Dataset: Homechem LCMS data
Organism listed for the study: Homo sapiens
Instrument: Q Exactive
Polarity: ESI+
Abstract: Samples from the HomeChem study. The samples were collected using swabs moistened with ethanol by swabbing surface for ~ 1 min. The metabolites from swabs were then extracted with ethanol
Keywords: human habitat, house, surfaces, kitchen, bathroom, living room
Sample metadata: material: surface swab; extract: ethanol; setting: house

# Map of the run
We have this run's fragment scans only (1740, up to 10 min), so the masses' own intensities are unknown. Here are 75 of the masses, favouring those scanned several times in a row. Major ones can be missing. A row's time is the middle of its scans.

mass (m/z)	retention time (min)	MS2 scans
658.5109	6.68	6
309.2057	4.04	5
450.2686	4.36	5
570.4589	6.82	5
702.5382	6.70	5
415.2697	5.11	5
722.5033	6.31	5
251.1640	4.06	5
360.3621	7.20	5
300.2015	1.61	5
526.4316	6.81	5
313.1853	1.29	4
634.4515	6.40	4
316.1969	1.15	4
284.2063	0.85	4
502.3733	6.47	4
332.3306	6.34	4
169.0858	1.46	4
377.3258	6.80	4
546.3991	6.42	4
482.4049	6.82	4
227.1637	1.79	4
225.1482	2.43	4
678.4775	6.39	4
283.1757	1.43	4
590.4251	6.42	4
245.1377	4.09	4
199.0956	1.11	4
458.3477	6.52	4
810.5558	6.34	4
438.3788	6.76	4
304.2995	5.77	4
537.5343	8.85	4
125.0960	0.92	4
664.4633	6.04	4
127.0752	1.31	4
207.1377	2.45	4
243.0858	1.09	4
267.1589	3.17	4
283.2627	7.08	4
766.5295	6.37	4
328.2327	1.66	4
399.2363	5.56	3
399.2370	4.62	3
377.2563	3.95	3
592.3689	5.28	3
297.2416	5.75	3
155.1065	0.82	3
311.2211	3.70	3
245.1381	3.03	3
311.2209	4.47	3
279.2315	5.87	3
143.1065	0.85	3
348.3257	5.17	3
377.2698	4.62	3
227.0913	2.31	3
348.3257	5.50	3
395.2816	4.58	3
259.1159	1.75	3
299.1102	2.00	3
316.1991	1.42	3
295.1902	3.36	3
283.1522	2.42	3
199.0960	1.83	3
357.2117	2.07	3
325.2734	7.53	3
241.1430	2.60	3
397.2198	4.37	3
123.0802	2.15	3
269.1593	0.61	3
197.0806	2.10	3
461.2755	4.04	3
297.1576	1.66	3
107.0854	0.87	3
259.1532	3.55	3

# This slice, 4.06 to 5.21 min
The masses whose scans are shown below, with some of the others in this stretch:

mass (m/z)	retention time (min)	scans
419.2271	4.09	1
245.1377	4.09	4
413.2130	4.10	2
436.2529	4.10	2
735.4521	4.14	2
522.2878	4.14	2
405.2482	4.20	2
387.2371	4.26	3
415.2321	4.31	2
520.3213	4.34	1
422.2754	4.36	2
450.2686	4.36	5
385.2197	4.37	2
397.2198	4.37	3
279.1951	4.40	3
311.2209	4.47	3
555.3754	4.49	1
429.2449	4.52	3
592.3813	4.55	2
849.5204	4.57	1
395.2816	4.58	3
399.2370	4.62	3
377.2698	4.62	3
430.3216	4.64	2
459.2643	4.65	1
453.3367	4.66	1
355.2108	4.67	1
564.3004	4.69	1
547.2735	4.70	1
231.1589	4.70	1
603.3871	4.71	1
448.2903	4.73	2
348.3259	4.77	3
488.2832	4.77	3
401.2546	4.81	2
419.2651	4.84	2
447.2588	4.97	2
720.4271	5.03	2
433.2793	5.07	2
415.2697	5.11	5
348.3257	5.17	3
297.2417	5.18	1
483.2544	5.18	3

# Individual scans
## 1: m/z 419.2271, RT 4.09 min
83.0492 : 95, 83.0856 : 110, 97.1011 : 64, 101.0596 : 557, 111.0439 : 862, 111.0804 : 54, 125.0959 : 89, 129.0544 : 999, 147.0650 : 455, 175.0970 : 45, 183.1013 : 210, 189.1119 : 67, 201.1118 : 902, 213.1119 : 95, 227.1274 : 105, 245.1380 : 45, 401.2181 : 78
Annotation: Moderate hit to (AA-BD)2 linear, O=C(O)CCCCC(=O)OCCCCOC(=O)CCCCC(=O)OCCCCO; C20H34O9 as [M+H]+. The formula is firmer than the structure.
Annotated peaks:
- 401.2181 C20H33O8+ loss of H2O
- 201.1118 C10H17O4+
- 183.1013 C10H15O3+
- 147.0650 C6H11O4+
- 129.0544 C6H9O3+
- 111.0439 C6H7O2+
- 101.0596 C5H9O2+
- 83.0492 C5H7O+

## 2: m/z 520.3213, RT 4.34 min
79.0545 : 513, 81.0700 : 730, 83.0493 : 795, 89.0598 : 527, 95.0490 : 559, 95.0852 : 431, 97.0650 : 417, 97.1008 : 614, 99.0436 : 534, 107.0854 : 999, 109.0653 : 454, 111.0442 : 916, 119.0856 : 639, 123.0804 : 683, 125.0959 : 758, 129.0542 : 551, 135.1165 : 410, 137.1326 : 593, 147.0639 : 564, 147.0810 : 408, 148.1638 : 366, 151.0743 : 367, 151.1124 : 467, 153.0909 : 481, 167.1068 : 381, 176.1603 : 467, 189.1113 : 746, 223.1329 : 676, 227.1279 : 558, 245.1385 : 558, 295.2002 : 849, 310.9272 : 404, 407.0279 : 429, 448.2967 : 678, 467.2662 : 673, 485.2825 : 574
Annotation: Ion formula probably C24H46N3O9+. This ion alone may not settle the call. (p = 0.64).
Annotated peaks:
- 295.2002 C16H27N2O3+
- 245.1385 C12H21O5+
- 227.1279 C12H19O4+
- 223.1329 C13H19O3+
- 189.1113 C9H17O4+
- 167.1068 C10H15O2+
- 153.0909 C9H13O2+
- 151.1124 C10H15O+
- 151.0743 C9H11O2+
- 147.0810 C10H11O+
- 137.1326 C10H17+
- 135.1165 C10H15+
- 129.0542 C6H9O3+
- 123.0804 C8H11O+
- 119.0856 C9H11+
- 111.0442 C6H7O2+
- 109.0653 C7H9O+
- 107.0854 C8H11+
- 99.0436 C5H7O2+
- 97.1008 C7H13+
- 97.0650 C6H9O+
- 95.0852 C7H11+
- 95.0490 C6H7O+
- 89.0598 C4H9O2+
- 83.0493 C5H7O+
- 81.0700 C6H9+
- 79.0545 C6H7+

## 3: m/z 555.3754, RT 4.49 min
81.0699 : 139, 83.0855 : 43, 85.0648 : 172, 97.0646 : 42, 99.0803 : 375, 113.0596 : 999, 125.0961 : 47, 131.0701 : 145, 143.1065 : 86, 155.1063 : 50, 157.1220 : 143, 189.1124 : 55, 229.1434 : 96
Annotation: Ranked ion formulas (unconfirmed): C28H51N4O7+, score 0.10. Small ions: 157.1220 C9H17O2+, 143.1065 C8H15O2+, 131.0701 C6H11O3+, 113.0596 C6H9O2+, 99.0803 C6H11O+, 85.0648 C5H9O+, 81.0699 C6H9+.

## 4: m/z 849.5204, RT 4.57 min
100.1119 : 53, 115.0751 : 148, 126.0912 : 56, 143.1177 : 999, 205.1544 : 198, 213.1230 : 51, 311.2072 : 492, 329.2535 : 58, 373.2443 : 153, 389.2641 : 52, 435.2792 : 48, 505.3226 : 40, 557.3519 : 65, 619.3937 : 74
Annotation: Small ions: 143.1177 C7H15N2O+, 126.0912 C7H12NO+, 115.0751 C6H11O2+, 100.1119 C6H14N+.

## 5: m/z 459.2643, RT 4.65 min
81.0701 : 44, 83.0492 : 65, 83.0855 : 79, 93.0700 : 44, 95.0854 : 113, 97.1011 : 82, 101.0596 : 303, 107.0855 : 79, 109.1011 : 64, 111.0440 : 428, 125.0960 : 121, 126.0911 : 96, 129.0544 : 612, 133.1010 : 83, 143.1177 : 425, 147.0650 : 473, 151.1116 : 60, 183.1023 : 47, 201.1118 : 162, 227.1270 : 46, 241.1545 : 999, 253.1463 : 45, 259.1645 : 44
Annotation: Small ions: 151.1116 C10H15O+, 147.0650 C6H11O4+, 143.1177 C7H15N2O+, 133.1010 C10H13+, 129.0544 C6H9O3+, 126.0911 C7H12NO+, 111.0440 C6H7O2+, 109.1011 C8H13+, 107.0855 C8H11+, 101.0596 C5H9O2+, 97.1011 C7H13+, 95.0854 C7H11+, 83.0855 C6H11+, 83.0492 C5H7O+.

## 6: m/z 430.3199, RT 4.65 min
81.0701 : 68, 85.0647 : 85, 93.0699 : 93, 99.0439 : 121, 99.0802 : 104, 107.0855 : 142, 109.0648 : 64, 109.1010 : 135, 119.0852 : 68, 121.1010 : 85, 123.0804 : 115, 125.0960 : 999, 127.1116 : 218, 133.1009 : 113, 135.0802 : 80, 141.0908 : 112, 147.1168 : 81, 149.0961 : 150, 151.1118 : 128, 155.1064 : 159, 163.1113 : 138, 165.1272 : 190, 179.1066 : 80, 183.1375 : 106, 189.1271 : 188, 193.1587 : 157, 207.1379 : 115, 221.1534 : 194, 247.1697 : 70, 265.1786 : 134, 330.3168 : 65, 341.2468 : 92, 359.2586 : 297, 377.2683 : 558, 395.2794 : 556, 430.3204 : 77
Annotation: Small ions: 165.1272 C11H17O+, 163.1113 C11H15O+, 155.1064 C9H15O2+, 151.1118 C10H15O+, 149.0961 C10H13O+, 147.1168 C11H15+, 141.0908 C8H13O2+, 133.1009 C10H13+, 127.1116 C8H15O+, 123.0804 C8H11O+, 121.1010 C9H13+, 119.0852 C9H11+, 109.1010 C8H13+, 109.0648 C7H9O+, 107.0855 C8H11+, 99.0802 C6H11O+, 99.0439 C5H7O2+, 93.0699 C7H9+, 85.0647 C5H9O+, 81.0701 C6H9+.

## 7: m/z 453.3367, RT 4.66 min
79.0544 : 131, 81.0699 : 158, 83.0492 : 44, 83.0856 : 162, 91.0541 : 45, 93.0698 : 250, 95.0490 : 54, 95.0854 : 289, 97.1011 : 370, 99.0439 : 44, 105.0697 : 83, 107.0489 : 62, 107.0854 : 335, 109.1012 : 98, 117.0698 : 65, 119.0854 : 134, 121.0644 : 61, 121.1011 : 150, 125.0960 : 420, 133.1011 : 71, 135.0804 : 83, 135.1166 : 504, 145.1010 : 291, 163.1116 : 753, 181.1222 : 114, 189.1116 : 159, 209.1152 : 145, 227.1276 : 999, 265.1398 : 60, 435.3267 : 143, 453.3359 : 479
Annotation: Ion formula probably C30H45O3+. (p = 0.81).
Annotated peaks:
- 453.3359 C30H45O3+ (precursor)
- 435.3267 C30H43O2+ loss of H2O
- 181.1222 C11H17O2+
- 163.1116 C11H15O+
- 145.1010 C11H13+
- 135.1166 C10H15+
- 133.1011 C10H13+
- 121.1011 C9H13+
- 121.0644 C8H9O+
- 119.0854 C9H11+
- 117.0698 C9H9+
- 109.1012 C8H13+
- 107.0854 C8H11+
- 107.0489 C7H7O+
- 105.0697 C8H9+
- 99.0439 C5H7O2+
- 97.1011 C7H13+
- 95.0854 C7H11+
- 95.0490 C6H7O+
- 93.0698 C7H9+
- 91.0541 C7H7+
- 83.0856 C6H11+
- 83.0492 C5H7O+
- 81.0699 C6H9+
- 79.0544 C6H7+

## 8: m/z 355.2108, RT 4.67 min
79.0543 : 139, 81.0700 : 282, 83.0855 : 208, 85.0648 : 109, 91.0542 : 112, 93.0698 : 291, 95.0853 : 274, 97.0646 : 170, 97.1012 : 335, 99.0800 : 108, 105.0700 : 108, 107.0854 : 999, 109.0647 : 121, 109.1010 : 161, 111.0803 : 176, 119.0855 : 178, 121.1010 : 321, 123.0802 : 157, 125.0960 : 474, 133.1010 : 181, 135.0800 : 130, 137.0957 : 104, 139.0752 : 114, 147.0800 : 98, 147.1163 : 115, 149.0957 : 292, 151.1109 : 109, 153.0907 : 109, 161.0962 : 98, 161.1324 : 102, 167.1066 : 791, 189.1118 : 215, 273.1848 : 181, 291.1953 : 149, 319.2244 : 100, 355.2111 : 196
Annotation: Likely formula C19H30O6 ([M+H]+, ion C19H31O6+). (p = 0.85).
Annotated peaks:
- 355.2111 C19H31O6+ (precursor)
- 291.1953 C18H27O3+ loss of CH2O2 + H2O
- 273.1848 C18H25O2+
- 189.1118 C9H17O4+
- 167.1066 C10H15O2+
- 161.1324 C12H17+
- 161.0962 C11H13O+
- 153.0907 C9H13O2+
- 151.1109 C10H15O+
- 149.0957 C10H13O+
- 147.1163 C11H15+
- 147.0800 C10H11O+
- 139.0752 C8H11O2+
- 137.0957 C9H13O+
- 133.1010 C10H13+
- 123.0802 C8H11O+
- 121.1010 C9H13+
- 119.0855 C9H11+
- 111.0803 C7H11O+
- 109.1010 C8H13+
- 109.0647 C7H9O+
- 107.0854 C8H11+
- 105.0700 C8H9+
- 99.0800 C6H11O+
- 97.1012 C7H13+
- 97.0646 C6H9O+
- 95.0853 C7H11+
- 93.0698 C7H9+
- 91.0542 C7H7+
- 85.0648 C5H9O+
- 83.0855 C6H11+
- 81.0700 C6H9+
- 79.0543 C6H7+

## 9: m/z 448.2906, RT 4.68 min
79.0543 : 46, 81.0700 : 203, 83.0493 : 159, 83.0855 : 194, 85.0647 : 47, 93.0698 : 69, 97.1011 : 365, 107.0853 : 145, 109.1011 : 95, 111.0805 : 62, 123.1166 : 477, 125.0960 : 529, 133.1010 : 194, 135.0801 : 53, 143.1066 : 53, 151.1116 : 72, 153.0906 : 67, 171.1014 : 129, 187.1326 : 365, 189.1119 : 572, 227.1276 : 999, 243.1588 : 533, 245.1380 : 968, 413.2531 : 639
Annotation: Ion formula probably C22H42NO8+.
Annotated peaks:
- 413.2531 C22H37O7+ loss of H2O + NH3
- 245.1380 C12H21O5+
- 243.1588 C13H23O4+
- 227.1276 C12H19O4+
- 189.1119 C9H17O4+
- 187.1326 C10H19O3+
- 171.1014 C9H15O3+
- 153.0906 C9H13O2+
- 151.1116 C10H15O+
- 143.1066 C8H15O2+
- 133.1010 C10H13+
- 123.1166 C9H15+
- 111.0805 C7H11O+
- 109.1011 C8H13+
- 107.0853 C8H11+
- 97.1011 C7H13+
- 93.0698 C7H9+
- 85.0647 C5H9O+
- 83.0855 C6H11+
- 83.0493 C5H7O+
- 81.0700 C6H9+
- 79.0543 C6H7+

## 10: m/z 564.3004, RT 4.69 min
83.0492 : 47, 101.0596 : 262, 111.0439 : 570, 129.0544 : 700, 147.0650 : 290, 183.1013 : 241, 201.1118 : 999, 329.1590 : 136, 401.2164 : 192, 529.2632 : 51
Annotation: The ion is C26H46NO12+. (p = 0.98). Class: Carboxylic acids and derivatives.
Annotated peaks:
- 529.2632 C26H41O11+ loss of H2O + NH3
- 401.2164 C20H33O8+
- 329.1590 C16H25O7+
- 201.1118 C10H17O4+
- 183.1013 C10H15O3+
- 147.0650 C6H11O4+
- 129.0544 C6H9O3+
- 111.0439 C6H7O2+
- 101.0596 C5H9O2+
- 83.0492 C5H7O+

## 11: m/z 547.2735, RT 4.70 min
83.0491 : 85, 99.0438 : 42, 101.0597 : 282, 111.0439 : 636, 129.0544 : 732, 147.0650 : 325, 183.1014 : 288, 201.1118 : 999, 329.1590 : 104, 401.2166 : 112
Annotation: Likely formula C26H42O12 ([M+H]+, ion C26H43O12+). (p = 0.85).
Possible structures for C26H42O12 [M+H]+ (probability):
- O=C(O)CCCCC(=O)OCCCCOC(=O)CCCCC(=O)OCCCCOC(=O)CCCCC(=O)O (in silico): 0.16
- something else: 0.84
Annotated peaks:
- 401.2166 C20H33O8+
- 329.1590 C16H25O7+
- 201.1118 C10H17O4+
- 183.1014 C10H15O3+
- 147.0650 C6H11O4+
- 129.0544 C6H9O3+
- 111.0439 C6H7O2+
- 101.0597 C5H9O2+
- 99.0438 C5H7O2+
- 83.0491 C5H7O+

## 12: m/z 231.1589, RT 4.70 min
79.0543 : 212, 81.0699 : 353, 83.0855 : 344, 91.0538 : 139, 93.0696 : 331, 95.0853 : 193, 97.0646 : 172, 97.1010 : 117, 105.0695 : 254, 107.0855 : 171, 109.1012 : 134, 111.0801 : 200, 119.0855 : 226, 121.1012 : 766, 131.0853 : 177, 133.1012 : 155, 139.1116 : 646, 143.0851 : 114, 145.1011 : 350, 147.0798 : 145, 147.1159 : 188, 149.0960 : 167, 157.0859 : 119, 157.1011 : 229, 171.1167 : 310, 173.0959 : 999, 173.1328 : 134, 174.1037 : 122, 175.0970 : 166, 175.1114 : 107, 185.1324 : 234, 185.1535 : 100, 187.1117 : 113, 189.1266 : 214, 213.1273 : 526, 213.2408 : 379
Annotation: Likely formula C12H22O4 ([M+H]+, ion C12H23O4+). (p = 0.93).
Annotated peaks:
- 185.1535 C11H21O2+ loss of CH2O2
- 175.0970 C8H15O4+ loss of C4H8
- 157.0859 C8H13O3+ loss of C4H10O
- 149.0960 C10H13O+
- 147.1159 C11H15+
- 147.0798 C10H11O+
- 145.1011 C11H13+
- 143.0851 C11H11+
- 139.1116 C9H15O+ loss of C3H8O3
- 133.1012 C10H13+
- 131.0853 C10H11+
- 121.1012 C9H13+
- 119.0855 C9H11+
- 111.0801 C7H11O+
- 109.1012 C8H13+
- 107.0855 C8H11+
- 105.0695 C8H9+
- 97.1010 C7H13+
- 97.0646 C6H9O+
- 95.0853 C7H11+
- 93.0696 C7H9+
- 91.0538 C7H7+
- 83.0855 C6H11+
- 81.0699 C6H9+
- 79.0543 C6H7+

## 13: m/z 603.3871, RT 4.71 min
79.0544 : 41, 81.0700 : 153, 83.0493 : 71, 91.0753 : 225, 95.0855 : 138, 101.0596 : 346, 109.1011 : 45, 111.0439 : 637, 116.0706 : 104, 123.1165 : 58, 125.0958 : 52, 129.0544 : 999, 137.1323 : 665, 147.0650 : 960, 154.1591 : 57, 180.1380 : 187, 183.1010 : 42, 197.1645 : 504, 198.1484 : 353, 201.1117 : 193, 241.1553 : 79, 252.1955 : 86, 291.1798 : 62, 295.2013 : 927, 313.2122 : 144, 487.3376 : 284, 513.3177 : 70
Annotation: Ion formula probably C33H56NaO8+. This spectrum alone may not be enough to confirm it. (p = 0.54).
Annotated peaks:
- 513.3177 C29H46NaO6+ loss of C4H10O2
- 487.3376 C28H48NaO5+
- 313.2122 C19H30NaO2+
- 291.1798 C14H27O6+
- 241.1553 C15H22NaO+
- 201.1117 C10H17O4+
- 183.1010 C10H15O3+
- 147.0650 C6H11O4+
- 137.1323 C10H17+
- 129.0544 C6H9O3+
- 123.1165 C9H15+
- 111.0439 C6H7O2+
- 109.1011 C8H13+
- 101.0596 C5H9O2+
- 95.0855 C7H11+
- 91.0753 C4H11O2+
- 83.0493 C5H7O+
- 81.0700 C6H9+
- 79.0544 C6H7+

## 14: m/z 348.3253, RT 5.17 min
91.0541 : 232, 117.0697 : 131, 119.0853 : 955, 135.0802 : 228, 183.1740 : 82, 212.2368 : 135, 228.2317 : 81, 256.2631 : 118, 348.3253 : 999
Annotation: The ion is C23H42NO+. (p = 0.99). Class: Benzene and substituted derivatives.
Annotated peaks:
- 348.3253 C23H42NO+ (precursor)
- 256.2631 C16H34NO+ loss of C7H8
- 228.2317 C14H30NO+
- 212.2368 C14H30N+
- 183.1740 C12H23O+
- 119.0853 C9H11+
- 117.0697 C9H9+
- 91.0541 C7H7+

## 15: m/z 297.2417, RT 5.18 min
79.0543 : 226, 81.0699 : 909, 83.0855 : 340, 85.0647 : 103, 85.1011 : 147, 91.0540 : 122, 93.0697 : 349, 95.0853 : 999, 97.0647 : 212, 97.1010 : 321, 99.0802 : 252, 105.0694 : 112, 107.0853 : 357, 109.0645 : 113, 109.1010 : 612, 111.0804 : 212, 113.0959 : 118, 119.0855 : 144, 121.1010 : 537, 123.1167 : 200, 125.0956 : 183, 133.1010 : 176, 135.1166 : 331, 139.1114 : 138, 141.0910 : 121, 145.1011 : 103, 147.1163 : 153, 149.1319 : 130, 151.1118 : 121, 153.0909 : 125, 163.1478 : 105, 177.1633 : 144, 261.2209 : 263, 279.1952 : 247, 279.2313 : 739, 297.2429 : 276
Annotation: The ion is C18H33O3+. (p = 1.00).
Annotated peaks:
- 297.2429 C18H33O3+ (precursor)
- 279.2313 C18H31O2+ loss of H2O
- 261.2209 C18H29O+ loss of 2 H2O
- 177.1633 C13H21+
- 163.1478 C12H19+
- 153.0909 C9H13O2+
- 151.1118 C10H15O+
- 149.1319 C11H17+
- 147.1163 C11H15+
- 145.1011 C11H13+
- 141.0910 C8H13O2+
- 139.1114 C9H15O+
- 135.1166 C10H15+
- 133.1010 C10H13+
- 123.1167 C9H15+
- 121.1010 C9H13+
- 119.0855 C9H11+
- 113.0959 C7H13O+
- 111.0804 C7H11O+
- 109.1010 C8H13+
- 109.0645 C7H9O+
- 107.0853 C8H11+
- 105.0694 C8H9+
- 99.0802 C6H11O+
- 97.1010 C7H13+
- 97.0647 C6H9O+
- 95.0853 C7H11+
- 93.0697 C7H9+
- 91.0540 C7H7+
- 85.1011 C6H13+
- 85.0647 C5H9O+
- 83.0855 C6H11+
- 81.0699 C6H9+
- 79.0543 C6H7+

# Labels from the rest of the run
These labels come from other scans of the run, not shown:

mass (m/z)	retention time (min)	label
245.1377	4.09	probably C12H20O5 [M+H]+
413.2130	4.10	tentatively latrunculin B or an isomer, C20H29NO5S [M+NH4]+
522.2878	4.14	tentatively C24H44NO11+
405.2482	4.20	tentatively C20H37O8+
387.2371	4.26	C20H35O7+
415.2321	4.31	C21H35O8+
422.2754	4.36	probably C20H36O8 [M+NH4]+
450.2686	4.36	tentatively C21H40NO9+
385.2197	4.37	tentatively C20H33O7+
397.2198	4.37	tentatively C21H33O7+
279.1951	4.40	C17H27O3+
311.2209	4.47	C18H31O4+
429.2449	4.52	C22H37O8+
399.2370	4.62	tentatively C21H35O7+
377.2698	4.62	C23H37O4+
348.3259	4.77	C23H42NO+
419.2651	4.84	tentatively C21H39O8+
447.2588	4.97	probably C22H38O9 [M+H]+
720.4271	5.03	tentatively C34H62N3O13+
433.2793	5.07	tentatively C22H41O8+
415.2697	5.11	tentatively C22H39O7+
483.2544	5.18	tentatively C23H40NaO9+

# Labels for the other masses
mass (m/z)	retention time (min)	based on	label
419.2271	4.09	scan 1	tentatively (AA-BD)2 linear or an isomer, C20H34O9 [M+H]+, usually a lab contaminant
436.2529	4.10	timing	probably [M+NH4]+ of the molecule that gives 419.2271 (tentatively (AA-BD)2 linear or an isomer), usually a lab contaminant
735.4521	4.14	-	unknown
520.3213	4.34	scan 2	tentatively C24H46N3O9+
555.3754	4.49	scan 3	unknown
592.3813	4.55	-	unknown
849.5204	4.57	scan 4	unknown
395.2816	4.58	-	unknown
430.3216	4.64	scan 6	unknown
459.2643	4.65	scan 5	unknown
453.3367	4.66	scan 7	tentatively C30H45O3+
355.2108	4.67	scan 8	probably C19H30O6 [M+H]+
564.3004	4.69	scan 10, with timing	probably [M+NH4]+ of the molecule that gives 547.2735 (C26H42O12)
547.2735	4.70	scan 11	probably C26H42O12 [M+H]+
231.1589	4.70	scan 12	probably C12H22O4 [M+H]+
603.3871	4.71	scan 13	tentatively C33H56NaO8+
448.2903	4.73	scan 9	tentatively C22H42NO8+
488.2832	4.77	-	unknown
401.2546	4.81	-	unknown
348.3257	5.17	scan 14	C23H42NO+
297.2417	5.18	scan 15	C18H33O3+

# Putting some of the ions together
- At 4.09 min, 2 masses probably come from one molecule, tentatively (AA-BD)2 linear or an isomer (C20H34O9), usually a lab contaminant: 419.2271 [M+H]+ and 436.2529 [M+NH4]+.
- At 4.70 min, 2 masses probably come from one molecule, C26H42O12: 547.2735 [M+H]+ and 564.3004 [M+NH4]+.